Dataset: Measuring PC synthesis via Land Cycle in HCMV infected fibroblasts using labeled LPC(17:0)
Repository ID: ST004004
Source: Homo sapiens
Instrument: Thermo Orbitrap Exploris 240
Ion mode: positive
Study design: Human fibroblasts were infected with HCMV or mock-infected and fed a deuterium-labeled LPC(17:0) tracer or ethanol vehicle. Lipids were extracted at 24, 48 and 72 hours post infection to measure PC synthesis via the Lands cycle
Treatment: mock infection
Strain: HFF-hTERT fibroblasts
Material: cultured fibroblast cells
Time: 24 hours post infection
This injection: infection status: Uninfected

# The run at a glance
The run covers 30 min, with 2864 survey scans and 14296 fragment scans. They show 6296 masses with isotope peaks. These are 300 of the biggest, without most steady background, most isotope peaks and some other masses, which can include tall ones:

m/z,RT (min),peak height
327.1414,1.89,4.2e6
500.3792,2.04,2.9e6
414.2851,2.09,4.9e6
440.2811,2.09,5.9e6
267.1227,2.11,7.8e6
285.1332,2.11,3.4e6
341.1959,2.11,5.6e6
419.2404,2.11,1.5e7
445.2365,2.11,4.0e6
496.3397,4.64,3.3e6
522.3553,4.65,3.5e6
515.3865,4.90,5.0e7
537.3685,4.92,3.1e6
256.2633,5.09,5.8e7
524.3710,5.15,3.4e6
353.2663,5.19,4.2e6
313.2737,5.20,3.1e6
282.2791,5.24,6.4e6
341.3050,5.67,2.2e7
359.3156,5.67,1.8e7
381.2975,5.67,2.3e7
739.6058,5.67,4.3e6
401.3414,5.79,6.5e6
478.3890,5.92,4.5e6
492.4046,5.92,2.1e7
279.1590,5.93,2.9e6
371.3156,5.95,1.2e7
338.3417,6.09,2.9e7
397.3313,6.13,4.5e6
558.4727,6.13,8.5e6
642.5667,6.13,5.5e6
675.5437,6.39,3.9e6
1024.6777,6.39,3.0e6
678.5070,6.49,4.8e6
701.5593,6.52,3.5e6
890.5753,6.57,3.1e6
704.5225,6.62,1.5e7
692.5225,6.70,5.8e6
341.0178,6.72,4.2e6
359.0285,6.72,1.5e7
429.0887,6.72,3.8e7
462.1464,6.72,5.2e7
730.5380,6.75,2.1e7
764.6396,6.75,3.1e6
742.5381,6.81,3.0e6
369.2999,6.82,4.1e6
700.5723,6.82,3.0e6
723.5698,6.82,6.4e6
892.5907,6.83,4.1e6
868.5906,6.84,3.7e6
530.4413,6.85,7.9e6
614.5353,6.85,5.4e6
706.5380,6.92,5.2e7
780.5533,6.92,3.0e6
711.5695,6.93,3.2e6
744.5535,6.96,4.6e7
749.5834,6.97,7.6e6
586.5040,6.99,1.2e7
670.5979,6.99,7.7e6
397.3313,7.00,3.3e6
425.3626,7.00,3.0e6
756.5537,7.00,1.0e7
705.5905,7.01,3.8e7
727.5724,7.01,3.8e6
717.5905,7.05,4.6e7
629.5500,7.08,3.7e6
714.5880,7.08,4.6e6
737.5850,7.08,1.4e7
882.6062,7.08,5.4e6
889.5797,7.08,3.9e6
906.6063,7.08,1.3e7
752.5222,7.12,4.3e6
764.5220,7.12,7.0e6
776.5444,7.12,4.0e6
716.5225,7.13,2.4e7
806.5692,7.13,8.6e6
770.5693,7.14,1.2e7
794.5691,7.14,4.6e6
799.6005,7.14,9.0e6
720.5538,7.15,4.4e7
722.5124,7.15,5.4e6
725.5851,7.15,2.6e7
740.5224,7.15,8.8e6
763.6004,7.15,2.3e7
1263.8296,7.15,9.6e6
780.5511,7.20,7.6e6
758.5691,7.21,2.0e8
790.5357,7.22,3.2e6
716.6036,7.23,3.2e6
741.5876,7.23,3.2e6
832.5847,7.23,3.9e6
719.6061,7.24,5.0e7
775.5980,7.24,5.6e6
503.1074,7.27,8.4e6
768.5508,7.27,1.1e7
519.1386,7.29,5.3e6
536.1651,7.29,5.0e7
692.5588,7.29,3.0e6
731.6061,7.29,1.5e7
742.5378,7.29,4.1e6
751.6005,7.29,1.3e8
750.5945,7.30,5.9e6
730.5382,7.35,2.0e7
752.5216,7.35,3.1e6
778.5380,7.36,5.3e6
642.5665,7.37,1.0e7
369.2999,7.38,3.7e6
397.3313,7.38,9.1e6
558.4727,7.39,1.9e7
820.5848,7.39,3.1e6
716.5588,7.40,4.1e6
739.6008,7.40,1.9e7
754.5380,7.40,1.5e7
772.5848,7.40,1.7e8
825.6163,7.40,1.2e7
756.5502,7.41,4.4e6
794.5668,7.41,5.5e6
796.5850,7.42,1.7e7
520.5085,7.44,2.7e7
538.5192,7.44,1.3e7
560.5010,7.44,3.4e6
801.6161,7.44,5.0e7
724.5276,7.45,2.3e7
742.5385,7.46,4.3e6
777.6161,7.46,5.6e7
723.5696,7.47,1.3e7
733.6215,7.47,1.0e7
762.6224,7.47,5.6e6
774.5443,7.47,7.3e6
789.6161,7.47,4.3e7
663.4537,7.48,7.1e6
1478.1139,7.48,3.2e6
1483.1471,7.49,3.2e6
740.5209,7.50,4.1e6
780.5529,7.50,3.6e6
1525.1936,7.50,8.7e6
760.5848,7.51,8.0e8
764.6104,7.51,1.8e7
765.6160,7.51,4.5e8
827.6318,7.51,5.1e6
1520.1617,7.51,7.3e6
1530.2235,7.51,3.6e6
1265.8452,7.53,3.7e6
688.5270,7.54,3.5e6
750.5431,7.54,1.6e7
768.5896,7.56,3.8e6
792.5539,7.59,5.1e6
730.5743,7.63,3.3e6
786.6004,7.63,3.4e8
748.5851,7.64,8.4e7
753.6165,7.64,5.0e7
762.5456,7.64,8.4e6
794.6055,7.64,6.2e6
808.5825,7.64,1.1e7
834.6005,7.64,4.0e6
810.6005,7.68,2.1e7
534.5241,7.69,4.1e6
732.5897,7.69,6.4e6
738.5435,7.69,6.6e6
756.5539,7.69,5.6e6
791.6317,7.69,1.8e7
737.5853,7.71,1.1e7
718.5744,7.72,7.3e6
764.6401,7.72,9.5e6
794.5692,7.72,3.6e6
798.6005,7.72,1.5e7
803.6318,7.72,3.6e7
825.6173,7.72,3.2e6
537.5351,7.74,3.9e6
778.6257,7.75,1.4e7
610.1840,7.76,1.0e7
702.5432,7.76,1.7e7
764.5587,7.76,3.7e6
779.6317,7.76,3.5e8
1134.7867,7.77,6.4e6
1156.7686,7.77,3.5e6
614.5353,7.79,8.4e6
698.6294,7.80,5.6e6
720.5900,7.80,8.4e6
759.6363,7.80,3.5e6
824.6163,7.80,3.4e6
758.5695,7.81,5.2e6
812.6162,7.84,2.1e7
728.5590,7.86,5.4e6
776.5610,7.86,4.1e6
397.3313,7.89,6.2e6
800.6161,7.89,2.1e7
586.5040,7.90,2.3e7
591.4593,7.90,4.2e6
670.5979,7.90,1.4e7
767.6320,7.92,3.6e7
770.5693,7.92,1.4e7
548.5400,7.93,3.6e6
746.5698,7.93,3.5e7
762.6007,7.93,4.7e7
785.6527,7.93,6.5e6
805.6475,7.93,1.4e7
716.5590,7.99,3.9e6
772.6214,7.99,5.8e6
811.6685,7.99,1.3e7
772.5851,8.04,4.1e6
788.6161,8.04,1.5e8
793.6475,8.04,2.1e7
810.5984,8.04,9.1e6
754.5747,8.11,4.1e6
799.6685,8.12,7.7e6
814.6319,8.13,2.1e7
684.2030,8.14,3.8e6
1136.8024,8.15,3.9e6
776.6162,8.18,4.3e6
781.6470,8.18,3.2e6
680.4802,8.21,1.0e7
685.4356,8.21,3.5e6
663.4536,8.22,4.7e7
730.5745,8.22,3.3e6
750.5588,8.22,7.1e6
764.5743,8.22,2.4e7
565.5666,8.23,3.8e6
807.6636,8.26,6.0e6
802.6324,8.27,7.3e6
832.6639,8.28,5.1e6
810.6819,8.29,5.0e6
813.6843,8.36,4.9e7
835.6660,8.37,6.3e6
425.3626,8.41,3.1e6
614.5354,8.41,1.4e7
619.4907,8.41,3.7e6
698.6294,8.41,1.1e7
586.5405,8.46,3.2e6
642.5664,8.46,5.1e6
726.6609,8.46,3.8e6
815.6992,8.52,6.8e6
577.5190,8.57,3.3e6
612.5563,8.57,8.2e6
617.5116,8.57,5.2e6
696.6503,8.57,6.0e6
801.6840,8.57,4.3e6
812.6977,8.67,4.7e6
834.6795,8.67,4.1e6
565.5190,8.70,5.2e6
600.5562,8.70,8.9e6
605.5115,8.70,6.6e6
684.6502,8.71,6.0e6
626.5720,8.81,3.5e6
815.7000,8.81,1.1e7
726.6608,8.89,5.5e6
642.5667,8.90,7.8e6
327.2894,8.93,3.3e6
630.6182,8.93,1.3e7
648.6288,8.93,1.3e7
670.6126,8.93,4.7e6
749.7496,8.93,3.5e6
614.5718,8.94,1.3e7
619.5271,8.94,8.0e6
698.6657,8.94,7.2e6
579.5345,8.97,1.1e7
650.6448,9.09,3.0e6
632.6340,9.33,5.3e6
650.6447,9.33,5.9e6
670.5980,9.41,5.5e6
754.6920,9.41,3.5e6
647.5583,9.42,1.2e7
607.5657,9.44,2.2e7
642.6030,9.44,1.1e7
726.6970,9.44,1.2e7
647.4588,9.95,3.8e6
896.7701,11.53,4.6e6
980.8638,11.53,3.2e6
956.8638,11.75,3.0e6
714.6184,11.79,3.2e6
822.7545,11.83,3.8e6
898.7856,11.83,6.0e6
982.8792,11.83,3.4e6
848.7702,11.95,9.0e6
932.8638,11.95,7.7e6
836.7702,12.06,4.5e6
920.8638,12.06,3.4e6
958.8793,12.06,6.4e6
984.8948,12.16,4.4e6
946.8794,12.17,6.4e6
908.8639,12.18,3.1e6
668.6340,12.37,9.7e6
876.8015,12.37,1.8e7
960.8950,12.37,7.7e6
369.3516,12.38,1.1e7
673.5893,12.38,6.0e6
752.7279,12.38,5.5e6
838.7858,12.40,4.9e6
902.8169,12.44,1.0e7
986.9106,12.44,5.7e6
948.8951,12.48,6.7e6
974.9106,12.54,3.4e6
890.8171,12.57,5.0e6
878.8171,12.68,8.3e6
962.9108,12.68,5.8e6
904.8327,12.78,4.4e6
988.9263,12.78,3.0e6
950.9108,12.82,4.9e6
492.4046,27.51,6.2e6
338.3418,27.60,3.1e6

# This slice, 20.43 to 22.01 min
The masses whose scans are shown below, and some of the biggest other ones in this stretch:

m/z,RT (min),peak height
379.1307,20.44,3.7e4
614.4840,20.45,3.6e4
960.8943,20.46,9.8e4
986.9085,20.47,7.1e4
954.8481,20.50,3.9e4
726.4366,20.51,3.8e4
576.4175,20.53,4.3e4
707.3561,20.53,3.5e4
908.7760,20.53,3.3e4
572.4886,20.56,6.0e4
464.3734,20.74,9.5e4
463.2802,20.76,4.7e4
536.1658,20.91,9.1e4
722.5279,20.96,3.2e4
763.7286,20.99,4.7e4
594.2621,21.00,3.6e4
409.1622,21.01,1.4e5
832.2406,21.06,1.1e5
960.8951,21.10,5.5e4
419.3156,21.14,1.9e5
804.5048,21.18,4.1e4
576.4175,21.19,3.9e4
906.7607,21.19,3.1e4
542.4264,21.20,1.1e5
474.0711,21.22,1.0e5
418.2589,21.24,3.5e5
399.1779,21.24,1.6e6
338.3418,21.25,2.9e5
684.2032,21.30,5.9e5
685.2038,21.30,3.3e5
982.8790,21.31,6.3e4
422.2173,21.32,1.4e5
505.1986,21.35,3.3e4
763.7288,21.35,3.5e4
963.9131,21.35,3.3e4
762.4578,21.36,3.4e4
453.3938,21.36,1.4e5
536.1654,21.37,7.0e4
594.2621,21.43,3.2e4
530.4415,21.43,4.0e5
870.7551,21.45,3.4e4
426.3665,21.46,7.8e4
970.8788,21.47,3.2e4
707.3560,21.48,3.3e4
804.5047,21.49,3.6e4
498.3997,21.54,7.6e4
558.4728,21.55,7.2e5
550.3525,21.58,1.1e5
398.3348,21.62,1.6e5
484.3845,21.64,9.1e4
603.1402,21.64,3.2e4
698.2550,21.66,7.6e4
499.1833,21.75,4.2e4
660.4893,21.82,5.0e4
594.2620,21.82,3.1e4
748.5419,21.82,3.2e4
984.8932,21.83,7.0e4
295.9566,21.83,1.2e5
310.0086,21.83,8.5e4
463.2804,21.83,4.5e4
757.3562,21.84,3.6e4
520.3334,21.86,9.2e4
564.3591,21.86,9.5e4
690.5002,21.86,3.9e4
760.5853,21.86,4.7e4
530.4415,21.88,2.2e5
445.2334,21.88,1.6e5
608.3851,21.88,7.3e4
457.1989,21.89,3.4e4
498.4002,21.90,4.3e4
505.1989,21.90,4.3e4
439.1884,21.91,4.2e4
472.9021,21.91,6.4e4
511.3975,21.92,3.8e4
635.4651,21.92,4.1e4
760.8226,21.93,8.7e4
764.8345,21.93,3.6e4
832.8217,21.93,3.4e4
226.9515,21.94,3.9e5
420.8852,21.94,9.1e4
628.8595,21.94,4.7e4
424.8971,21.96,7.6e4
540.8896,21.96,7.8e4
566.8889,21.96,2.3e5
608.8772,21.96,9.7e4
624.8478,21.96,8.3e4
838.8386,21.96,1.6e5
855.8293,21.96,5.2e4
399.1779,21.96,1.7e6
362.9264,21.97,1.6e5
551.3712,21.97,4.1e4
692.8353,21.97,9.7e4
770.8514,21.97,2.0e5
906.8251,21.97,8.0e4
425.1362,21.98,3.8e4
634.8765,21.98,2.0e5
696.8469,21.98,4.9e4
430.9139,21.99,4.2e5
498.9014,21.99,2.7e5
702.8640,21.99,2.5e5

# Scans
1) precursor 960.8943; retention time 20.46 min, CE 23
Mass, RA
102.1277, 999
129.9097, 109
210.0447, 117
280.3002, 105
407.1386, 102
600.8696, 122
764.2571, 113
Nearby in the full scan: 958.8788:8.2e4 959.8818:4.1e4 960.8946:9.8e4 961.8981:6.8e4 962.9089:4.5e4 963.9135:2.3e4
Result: Tentative composition C61H118NO6+.
Peaks: 280.3002 C19H38N+

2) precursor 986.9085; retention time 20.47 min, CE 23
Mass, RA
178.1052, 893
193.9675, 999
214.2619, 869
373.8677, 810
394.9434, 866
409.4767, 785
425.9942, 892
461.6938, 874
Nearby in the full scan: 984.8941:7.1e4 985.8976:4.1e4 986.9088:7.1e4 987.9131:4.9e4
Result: Tentative composition C63H120NO6+. This scan alone may not settle the call. Some main peaks are unassigned, so the spectrum may be mixed.

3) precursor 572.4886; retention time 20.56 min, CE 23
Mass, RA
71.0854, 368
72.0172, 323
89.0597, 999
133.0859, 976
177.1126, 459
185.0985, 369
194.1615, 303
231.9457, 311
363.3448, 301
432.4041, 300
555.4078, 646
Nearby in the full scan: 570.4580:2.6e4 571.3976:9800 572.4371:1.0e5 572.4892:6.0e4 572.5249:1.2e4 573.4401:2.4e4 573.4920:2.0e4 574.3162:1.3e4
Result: Tentative composition C33H66NO6+. The spectrum may be mixed.
Peaks: 71.0854 C5H11+; 432.4041 C25H54NO4+

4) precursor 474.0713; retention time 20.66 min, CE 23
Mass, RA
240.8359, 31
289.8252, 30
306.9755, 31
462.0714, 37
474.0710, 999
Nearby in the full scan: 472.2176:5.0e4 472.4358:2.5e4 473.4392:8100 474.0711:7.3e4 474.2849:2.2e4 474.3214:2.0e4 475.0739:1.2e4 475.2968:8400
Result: Reads as inorganic or metal-containing ion.

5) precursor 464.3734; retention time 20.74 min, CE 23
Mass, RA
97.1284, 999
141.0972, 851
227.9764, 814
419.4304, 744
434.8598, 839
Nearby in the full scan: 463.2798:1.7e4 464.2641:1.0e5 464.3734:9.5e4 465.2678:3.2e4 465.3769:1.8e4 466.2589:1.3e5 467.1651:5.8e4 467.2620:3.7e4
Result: Tentative composition C28H50NO4+. Some main peaks are unassigned, so the spectrum may be mixed. The spectrum may be mixed.

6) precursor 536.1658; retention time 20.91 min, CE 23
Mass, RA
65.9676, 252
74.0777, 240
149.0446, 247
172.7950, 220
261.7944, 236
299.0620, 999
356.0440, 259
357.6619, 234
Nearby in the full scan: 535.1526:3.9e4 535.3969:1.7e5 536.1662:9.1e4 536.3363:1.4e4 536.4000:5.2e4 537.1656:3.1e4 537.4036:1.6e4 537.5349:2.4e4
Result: Reads as siloxane background ion. This scan alone may not settle the call.

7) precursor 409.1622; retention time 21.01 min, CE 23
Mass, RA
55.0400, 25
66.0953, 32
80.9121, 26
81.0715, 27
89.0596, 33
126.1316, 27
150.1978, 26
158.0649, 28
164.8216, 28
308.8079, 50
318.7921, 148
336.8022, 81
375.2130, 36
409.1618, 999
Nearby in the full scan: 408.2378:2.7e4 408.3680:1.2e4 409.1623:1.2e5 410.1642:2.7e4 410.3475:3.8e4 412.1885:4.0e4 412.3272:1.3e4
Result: Tentative composition C22H26NaO6+. This ion alone may not settle the call.

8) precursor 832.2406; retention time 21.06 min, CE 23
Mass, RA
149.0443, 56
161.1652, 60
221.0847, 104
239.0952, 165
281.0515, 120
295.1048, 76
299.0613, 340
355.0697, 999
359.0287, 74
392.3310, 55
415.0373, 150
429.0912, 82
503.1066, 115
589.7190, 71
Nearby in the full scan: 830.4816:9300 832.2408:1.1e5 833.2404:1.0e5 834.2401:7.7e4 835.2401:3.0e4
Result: Unassigned.

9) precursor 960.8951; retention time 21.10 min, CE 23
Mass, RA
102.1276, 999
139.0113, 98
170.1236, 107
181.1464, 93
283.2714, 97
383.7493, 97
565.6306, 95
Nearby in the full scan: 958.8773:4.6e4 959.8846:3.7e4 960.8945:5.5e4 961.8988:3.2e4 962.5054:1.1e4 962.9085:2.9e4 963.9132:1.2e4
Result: Tentative composition C61H118NO6+.

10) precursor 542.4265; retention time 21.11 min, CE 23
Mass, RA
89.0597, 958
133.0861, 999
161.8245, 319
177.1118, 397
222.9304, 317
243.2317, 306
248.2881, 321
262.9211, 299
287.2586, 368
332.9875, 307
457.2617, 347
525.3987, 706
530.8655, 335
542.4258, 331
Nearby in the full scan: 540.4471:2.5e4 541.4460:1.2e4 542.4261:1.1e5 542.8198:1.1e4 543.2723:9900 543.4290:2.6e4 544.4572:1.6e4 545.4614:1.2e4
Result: Tentative composition C27H60NO9+.
Candidates for C27H56O9 [M+NH4]+, with the chance of each: CCCCCCCCCCCOCCOCCOCCOCCOCCOCCOCCOCCO: 0.16; not listed: 0.84
Peaks: 89.0597 C4H9O2+; 133.0861 C6H13O3+; 177.1118 C8H17O4+; 243.2317 C15H31O2+; 287.2586 C17H35O3+; 525.3987 C27H57O9+ loss of NH3; 542.4258 precursor

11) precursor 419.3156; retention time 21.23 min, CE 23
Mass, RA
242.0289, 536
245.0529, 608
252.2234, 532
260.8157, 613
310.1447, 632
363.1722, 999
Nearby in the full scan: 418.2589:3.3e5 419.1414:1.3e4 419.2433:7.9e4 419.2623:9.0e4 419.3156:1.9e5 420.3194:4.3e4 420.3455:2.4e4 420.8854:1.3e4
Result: Ion formula C26H43O4+; adduct and structure open. This scan alone may not settle the call. Some main peaks are unassigned, so the spectrum may be mixed.

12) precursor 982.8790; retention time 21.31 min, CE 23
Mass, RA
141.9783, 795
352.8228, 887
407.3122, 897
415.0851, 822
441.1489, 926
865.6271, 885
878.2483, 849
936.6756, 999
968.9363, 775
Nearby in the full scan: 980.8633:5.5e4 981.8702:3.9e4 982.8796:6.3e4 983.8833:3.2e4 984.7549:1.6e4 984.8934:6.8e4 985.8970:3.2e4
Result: Tentative composition C63H116NO6+. This scan alone may not settle the call. Some main peaks are unassigned, so the spectrum may be mixed.

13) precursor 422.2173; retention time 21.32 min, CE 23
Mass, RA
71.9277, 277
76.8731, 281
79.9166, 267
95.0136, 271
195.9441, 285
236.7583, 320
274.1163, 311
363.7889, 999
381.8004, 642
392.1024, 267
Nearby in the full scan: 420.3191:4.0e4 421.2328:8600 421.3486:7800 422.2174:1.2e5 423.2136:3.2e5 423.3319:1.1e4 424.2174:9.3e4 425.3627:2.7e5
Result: Tentative composition C22H32NO7+. This ion alone may not settle the call. Some main peaks are unassigned, so the spectrum may be mixed.

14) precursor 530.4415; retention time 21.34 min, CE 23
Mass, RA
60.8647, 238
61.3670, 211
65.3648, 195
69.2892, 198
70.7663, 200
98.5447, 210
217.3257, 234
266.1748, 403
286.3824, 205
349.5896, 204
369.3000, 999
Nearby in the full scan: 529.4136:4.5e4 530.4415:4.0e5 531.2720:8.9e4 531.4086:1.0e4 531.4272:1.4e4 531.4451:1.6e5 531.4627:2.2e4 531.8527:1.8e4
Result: Ion formula C30H60NO6+; adduct and structure open. Some main peaks are unassigned, so the spectrum may be mixed.

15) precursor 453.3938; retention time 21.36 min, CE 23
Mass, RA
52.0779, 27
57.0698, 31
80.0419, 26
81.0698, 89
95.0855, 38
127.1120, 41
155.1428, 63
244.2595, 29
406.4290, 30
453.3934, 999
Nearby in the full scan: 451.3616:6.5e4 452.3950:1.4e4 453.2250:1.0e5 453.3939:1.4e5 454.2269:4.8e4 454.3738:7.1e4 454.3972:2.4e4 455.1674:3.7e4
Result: Tentative composition C28H53O4+.
Peaks: 57.0698 C4H9+; 81.0698 C6H9+; 95.0855 C7H11+; 127.1120 C8H15O+; 155.1428 C10H19O+; 453.3934 precursor

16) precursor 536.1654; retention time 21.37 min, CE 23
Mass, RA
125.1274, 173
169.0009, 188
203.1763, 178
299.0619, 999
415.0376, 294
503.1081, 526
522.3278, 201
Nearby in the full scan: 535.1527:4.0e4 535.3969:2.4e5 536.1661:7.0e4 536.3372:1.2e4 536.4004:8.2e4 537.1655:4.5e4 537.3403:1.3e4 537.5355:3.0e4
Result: Reads as siloxane background ion. The spectrum may be mixed.

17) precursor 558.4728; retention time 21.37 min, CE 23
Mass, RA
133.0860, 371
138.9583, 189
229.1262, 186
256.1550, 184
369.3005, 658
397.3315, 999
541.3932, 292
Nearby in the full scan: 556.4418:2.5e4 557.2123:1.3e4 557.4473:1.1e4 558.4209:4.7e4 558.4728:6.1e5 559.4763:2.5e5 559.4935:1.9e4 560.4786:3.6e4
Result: Tentative composition C32H64NO6+.
Peaks: 256.1550 C13H22NO4+; 369.3005 C22H41O4+; 397.3315 C24H45O4+

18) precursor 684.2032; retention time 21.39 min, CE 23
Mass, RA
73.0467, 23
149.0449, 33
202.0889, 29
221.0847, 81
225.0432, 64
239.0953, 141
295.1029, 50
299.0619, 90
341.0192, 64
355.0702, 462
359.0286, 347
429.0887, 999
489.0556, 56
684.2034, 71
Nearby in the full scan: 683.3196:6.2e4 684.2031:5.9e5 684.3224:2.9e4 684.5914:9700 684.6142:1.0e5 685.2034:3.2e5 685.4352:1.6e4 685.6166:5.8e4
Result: Reads as siloxane background ion.

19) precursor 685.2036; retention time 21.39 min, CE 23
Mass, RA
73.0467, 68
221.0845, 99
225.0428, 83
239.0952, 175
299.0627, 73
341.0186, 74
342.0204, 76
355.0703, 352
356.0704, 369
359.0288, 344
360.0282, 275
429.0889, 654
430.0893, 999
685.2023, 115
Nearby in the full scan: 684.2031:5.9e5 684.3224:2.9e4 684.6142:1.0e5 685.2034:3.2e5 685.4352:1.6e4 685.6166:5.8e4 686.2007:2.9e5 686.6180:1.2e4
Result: Reads as siloxane background ion.

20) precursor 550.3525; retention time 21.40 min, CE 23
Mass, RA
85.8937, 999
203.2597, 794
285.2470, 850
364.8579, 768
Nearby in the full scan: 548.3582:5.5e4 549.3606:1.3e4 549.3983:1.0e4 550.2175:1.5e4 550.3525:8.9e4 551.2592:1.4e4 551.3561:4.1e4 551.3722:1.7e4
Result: Tentative composition C34H48NO5+. This ion alone may not settle the call.

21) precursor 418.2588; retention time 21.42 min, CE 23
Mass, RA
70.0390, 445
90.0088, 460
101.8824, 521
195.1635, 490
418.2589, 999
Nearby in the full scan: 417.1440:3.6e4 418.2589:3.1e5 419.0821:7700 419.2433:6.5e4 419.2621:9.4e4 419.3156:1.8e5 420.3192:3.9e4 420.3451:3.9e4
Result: Tentative composition C24H36NO5+. This ion alone may not settle the call.

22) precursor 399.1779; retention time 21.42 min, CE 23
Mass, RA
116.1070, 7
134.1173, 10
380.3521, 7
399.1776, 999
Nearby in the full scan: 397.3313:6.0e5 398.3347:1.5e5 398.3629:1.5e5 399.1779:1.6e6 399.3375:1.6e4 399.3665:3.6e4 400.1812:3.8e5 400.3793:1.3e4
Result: Tentative composition C21H28NaO6+. This ion alone may not settle the call.

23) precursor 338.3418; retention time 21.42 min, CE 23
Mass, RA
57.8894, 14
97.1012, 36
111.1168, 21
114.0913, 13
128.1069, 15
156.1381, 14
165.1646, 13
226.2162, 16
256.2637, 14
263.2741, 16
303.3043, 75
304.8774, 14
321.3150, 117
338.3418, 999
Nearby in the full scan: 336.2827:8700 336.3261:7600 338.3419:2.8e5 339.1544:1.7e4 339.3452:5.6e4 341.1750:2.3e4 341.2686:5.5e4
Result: Tentatively the lipid FA 22:1 amide (C22H43NO, [M+H]+).
Peaks: 97.1012 C7H13+; 111.1168 C8H15+; 114.0913 C6H12NO+; 128.1069 C7H14NO+; 156.1381 C9H18NO+; 165.1646 C12H21+; 226.2162 C14H28NO+; 256.2637 C16H34NO+ loss of C6H10; 263.2741 C19H35+ loss of C3H9NO; 303.3043 C22H39+ loss of H2O + NH3; 321.3150 C22H41O+ loss of NH3; 338.3418 precursor

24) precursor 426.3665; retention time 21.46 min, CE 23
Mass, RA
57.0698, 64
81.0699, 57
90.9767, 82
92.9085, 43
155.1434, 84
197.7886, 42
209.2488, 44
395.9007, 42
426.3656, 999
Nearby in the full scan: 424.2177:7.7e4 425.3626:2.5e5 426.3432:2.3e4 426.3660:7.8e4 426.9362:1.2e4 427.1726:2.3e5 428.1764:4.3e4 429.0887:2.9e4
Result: Tentative composition C26H49O4+. What was isolated is the M+1 isotope of that ion.

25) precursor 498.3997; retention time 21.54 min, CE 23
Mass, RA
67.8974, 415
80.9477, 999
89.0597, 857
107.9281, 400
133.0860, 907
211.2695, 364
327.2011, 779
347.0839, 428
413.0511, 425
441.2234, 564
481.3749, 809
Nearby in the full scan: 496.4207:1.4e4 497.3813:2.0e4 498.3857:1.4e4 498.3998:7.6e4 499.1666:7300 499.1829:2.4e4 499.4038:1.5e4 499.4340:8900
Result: Ion formula C25H56NO8+; adduct and structure open. This scan alone may not settle the call.

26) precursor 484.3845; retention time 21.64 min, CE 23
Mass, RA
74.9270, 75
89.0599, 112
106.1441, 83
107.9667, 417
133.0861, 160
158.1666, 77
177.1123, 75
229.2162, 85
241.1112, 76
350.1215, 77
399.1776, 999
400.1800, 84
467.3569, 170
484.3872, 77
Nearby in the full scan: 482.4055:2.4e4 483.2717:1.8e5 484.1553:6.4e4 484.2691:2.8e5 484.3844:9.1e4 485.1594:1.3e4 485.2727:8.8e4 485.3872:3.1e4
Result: Ion C24H54NO8+, likely [M+NH4]+ of C24H50O8; structure open. The spectrum may be mixed.

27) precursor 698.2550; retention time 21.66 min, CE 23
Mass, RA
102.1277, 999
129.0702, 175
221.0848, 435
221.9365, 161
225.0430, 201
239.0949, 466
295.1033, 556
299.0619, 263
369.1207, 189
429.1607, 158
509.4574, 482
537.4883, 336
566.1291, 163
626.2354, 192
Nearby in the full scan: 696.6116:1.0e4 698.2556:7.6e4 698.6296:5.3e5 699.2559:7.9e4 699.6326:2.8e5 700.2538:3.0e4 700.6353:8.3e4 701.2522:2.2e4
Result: No annotation. The spectrum may be mixed.

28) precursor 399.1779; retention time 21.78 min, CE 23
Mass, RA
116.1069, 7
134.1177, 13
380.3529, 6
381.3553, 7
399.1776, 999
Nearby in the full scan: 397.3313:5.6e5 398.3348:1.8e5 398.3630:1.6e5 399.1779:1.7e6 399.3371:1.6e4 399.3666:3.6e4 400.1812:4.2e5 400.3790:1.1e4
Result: Tentative composition C21H28NaO6+. This ion alone may not settle the call.

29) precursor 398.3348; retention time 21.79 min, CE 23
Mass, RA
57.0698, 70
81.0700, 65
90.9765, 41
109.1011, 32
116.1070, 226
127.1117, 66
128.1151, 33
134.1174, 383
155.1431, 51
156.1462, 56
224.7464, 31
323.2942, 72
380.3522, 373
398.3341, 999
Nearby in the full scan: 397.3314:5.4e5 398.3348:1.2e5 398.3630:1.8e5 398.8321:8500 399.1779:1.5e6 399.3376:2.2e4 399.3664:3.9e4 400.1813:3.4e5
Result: Tentative composition C24H45O4+. What was isolated is the M+1 isotope of that ion. The spectrum may be mixed.

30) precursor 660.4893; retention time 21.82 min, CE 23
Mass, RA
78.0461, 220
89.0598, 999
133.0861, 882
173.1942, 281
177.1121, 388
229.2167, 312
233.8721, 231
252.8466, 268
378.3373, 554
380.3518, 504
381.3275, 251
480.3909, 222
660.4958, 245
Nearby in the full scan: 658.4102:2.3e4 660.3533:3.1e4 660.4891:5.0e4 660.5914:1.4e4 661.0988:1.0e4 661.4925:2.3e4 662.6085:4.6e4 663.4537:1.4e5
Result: Tentative composition C32H70NO12+. The spectrum may be mixed.
Candidates for C32H66O12 [M+NH4]+, with the chance of each: CCCCCCCCCCOCCOCCOCCOCCOCCOCCOCCOCCOCCOCCOCCO: 0.11; not listed: 0.89
Peaks: 78.0461 C6H6+•; 89.0598 C4H9O2+; 133.0861 C6H13O3+; 177.1121 C8H17O4+; 229.2167 C14H29O2+; 660.4958 precursor

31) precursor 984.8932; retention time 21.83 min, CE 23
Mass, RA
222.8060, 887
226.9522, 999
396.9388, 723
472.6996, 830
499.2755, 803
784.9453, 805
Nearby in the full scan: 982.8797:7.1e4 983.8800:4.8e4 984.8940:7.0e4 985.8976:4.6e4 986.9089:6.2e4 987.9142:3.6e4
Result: Tentative composition C63H118NO6+. This scan alone may not settle the call. Some main peaks are unassigned, so the spectrum may be mixed.

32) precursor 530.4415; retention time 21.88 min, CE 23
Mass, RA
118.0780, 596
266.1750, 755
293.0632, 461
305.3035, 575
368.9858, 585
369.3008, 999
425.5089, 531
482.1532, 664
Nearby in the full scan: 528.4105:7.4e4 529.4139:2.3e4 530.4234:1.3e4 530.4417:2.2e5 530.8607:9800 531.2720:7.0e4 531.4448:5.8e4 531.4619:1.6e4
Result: Tentative composition C30H60NO6+.

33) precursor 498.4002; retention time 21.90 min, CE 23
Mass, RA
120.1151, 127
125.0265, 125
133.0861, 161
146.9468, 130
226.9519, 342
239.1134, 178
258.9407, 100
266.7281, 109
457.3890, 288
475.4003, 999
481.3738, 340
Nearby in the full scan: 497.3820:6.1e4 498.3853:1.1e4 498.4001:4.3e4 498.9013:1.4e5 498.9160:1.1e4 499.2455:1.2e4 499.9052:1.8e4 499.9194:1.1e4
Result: Tentative composition C25H56NO8+. This scan alone may not settle the call. Some main peaks are unassigned, so the spectrum may be mixed. The spectrum may be mixed.

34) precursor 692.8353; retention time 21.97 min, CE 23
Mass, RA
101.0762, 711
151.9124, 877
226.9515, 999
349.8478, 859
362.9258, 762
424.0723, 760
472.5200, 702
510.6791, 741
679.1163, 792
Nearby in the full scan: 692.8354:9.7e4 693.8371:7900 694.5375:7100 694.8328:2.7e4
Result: Reads as inorganic or metal-containing ion.

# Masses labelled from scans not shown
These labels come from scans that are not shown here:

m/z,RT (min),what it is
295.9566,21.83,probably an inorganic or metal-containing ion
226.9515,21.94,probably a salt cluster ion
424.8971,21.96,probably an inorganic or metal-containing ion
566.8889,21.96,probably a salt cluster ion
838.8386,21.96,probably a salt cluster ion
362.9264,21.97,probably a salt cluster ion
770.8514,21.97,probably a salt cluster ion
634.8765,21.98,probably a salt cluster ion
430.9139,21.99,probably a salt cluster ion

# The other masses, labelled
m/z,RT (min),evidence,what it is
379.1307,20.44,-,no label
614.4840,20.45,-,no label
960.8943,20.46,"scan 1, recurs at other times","tentatively C61H118NO6+ (perhaps background, or a peak's tail)"
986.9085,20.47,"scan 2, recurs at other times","tentatively C63H120NO6+ (the spectrum may be mixed) (perhaps background, or a peak's tail)"
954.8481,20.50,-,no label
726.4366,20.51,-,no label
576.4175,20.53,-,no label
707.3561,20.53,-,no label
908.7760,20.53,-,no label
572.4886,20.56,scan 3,tentatively C33H66NO6+ (the spectrum may be mixed)
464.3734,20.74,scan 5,tentatively C28H50NO4+ (the spectrum may be mixed)
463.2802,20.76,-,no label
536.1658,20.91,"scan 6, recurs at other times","probably a siloxane background ion (perhaps background, or a peak's tail)"
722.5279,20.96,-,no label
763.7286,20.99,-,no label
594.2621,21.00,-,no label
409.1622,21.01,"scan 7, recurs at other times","tentatively C22H26NaO6+ (perhaps background, or a peak's tail)"
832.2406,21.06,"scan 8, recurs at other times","no label (perhaps background, or a peak's tail)"
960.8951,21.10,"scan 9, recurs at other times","tentatively C61H118NO6+ (perhaps background, or a peak's tail)"
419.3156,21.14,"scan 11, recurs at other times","probably C26H43O4+ (the spectrum may be mixed) (perhaps background, or a peak's tail)"
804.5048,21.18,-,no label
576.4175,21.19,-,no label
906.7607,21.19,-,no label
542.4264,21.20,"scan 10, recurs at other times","tentatively C27H60NO9+ (perhaps background, or a peak's tail)"
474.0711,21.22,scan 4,probably an inorganic or metal-containing ion
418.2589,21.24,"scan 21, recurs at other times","tentatively C24H36NO5+ (perhaps background, or a peak's tail)"
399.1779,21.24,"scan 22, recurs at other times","tentatively C21H28NaO6+ (perhaps background, or a peak's tail)"
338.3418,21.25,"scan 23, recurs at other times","tentatively FA 22:1 amide, C22H43NO [M+H]+, usually a lab contaminant (perhaps background, or a peak's tail)"
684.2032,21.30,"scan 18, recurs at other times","probably a siloxane background ion (perhaps background, or a peak's tail)"
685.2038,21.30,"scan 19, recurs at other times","probably a siloxane background ion (perhaps background, or a peak's tail)"
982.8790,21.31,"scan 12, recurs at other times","tentatively C63H116NO6+ (the spectrum may be mixed) (perhaps background, or a peak's tail)"
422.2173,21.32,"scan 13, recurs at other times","tentatively C22H32NO7+ (the spectrum may be mixed) (perhaps background, or a peak's tail)"
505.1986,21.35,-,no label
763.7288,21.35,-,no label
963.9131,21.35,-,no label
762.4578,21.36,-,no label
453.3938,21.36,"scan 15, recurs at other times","tentatively C28H53O4+ (perhaps background, or a peak's tail)"
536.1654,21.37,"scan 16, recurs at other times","probably a siloxane background ion (perhaps background, or a peak's tail)"
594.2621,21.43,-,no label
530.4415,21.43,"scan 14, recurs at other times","probably C30H60NO6+ (the spectrum may be mixed) (perhaps background, or a peak's tail)"
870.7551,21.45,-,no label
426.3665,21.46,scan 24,perhaps an isotope peak of C26H49O4+
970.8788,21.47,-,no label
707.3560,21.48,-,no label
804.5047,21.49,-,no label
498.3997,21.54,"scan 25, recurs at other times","probably C25H56NO8+ (perhaps background, or a peak's tail)"
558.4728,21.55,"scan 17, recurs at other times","tentatively C32H64NO6+ (perhaps background, or a peak's tail)"
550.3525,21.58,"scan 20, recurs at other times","tentatively C34H48NO5+ (perhaps background, or a peak's tail)"
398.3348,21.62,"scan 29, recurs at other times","perhaps an isotope peak of C24H45O4+ (perhaps background, or a peak's tail)"
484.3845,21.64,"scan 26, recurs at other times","probably C24H50O8 [M+NH4]+ (the spectrum may be mixed) (perhaps background, or a peak's tail)"
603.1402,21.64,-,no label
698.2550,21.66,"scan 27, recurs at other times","no label (perhaps background, or a peak's tail)"
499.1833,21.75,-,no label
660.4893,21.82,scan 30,tentatively C32H70NO12+ (the spectrum may be mixed)
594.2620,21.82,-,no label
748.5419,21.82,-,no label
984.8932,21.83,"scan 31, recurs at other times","tentatively C63H118NO6+ (the spectrum may be mixed) (perhaps background, or a peak's tail)"
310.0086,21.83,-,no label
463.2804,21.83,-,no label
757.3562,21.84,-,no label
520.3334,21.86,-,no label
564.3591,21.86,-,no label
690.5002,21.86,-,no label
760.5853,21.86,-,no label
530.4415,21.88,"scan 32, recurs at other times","tentatively C30H60NO6+ (perhaps background, or a peak's tail)"
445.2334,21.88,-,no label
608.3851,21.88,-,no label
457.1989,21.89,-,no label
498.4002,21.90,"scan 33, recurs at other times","tentatively C25H56NO8+ (the spectrum may be mixed) (perhaps background, or a peak's tail)"
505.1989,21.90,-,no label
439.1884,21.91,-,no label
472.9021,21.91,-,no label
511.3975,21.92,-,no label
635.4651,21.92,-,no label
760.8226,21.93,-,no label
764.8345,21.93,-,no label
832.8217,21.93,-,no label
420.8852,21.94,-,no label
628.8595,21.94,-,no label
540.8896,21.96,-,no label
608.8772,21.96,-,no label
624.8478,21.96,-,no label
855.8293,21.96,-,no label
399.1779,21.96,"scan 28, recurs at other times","tentatively C21H28NaO6+ (perhaps background, or a peak's tail)"
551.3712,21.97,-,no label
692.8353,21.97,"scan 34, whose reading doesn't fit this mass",no label
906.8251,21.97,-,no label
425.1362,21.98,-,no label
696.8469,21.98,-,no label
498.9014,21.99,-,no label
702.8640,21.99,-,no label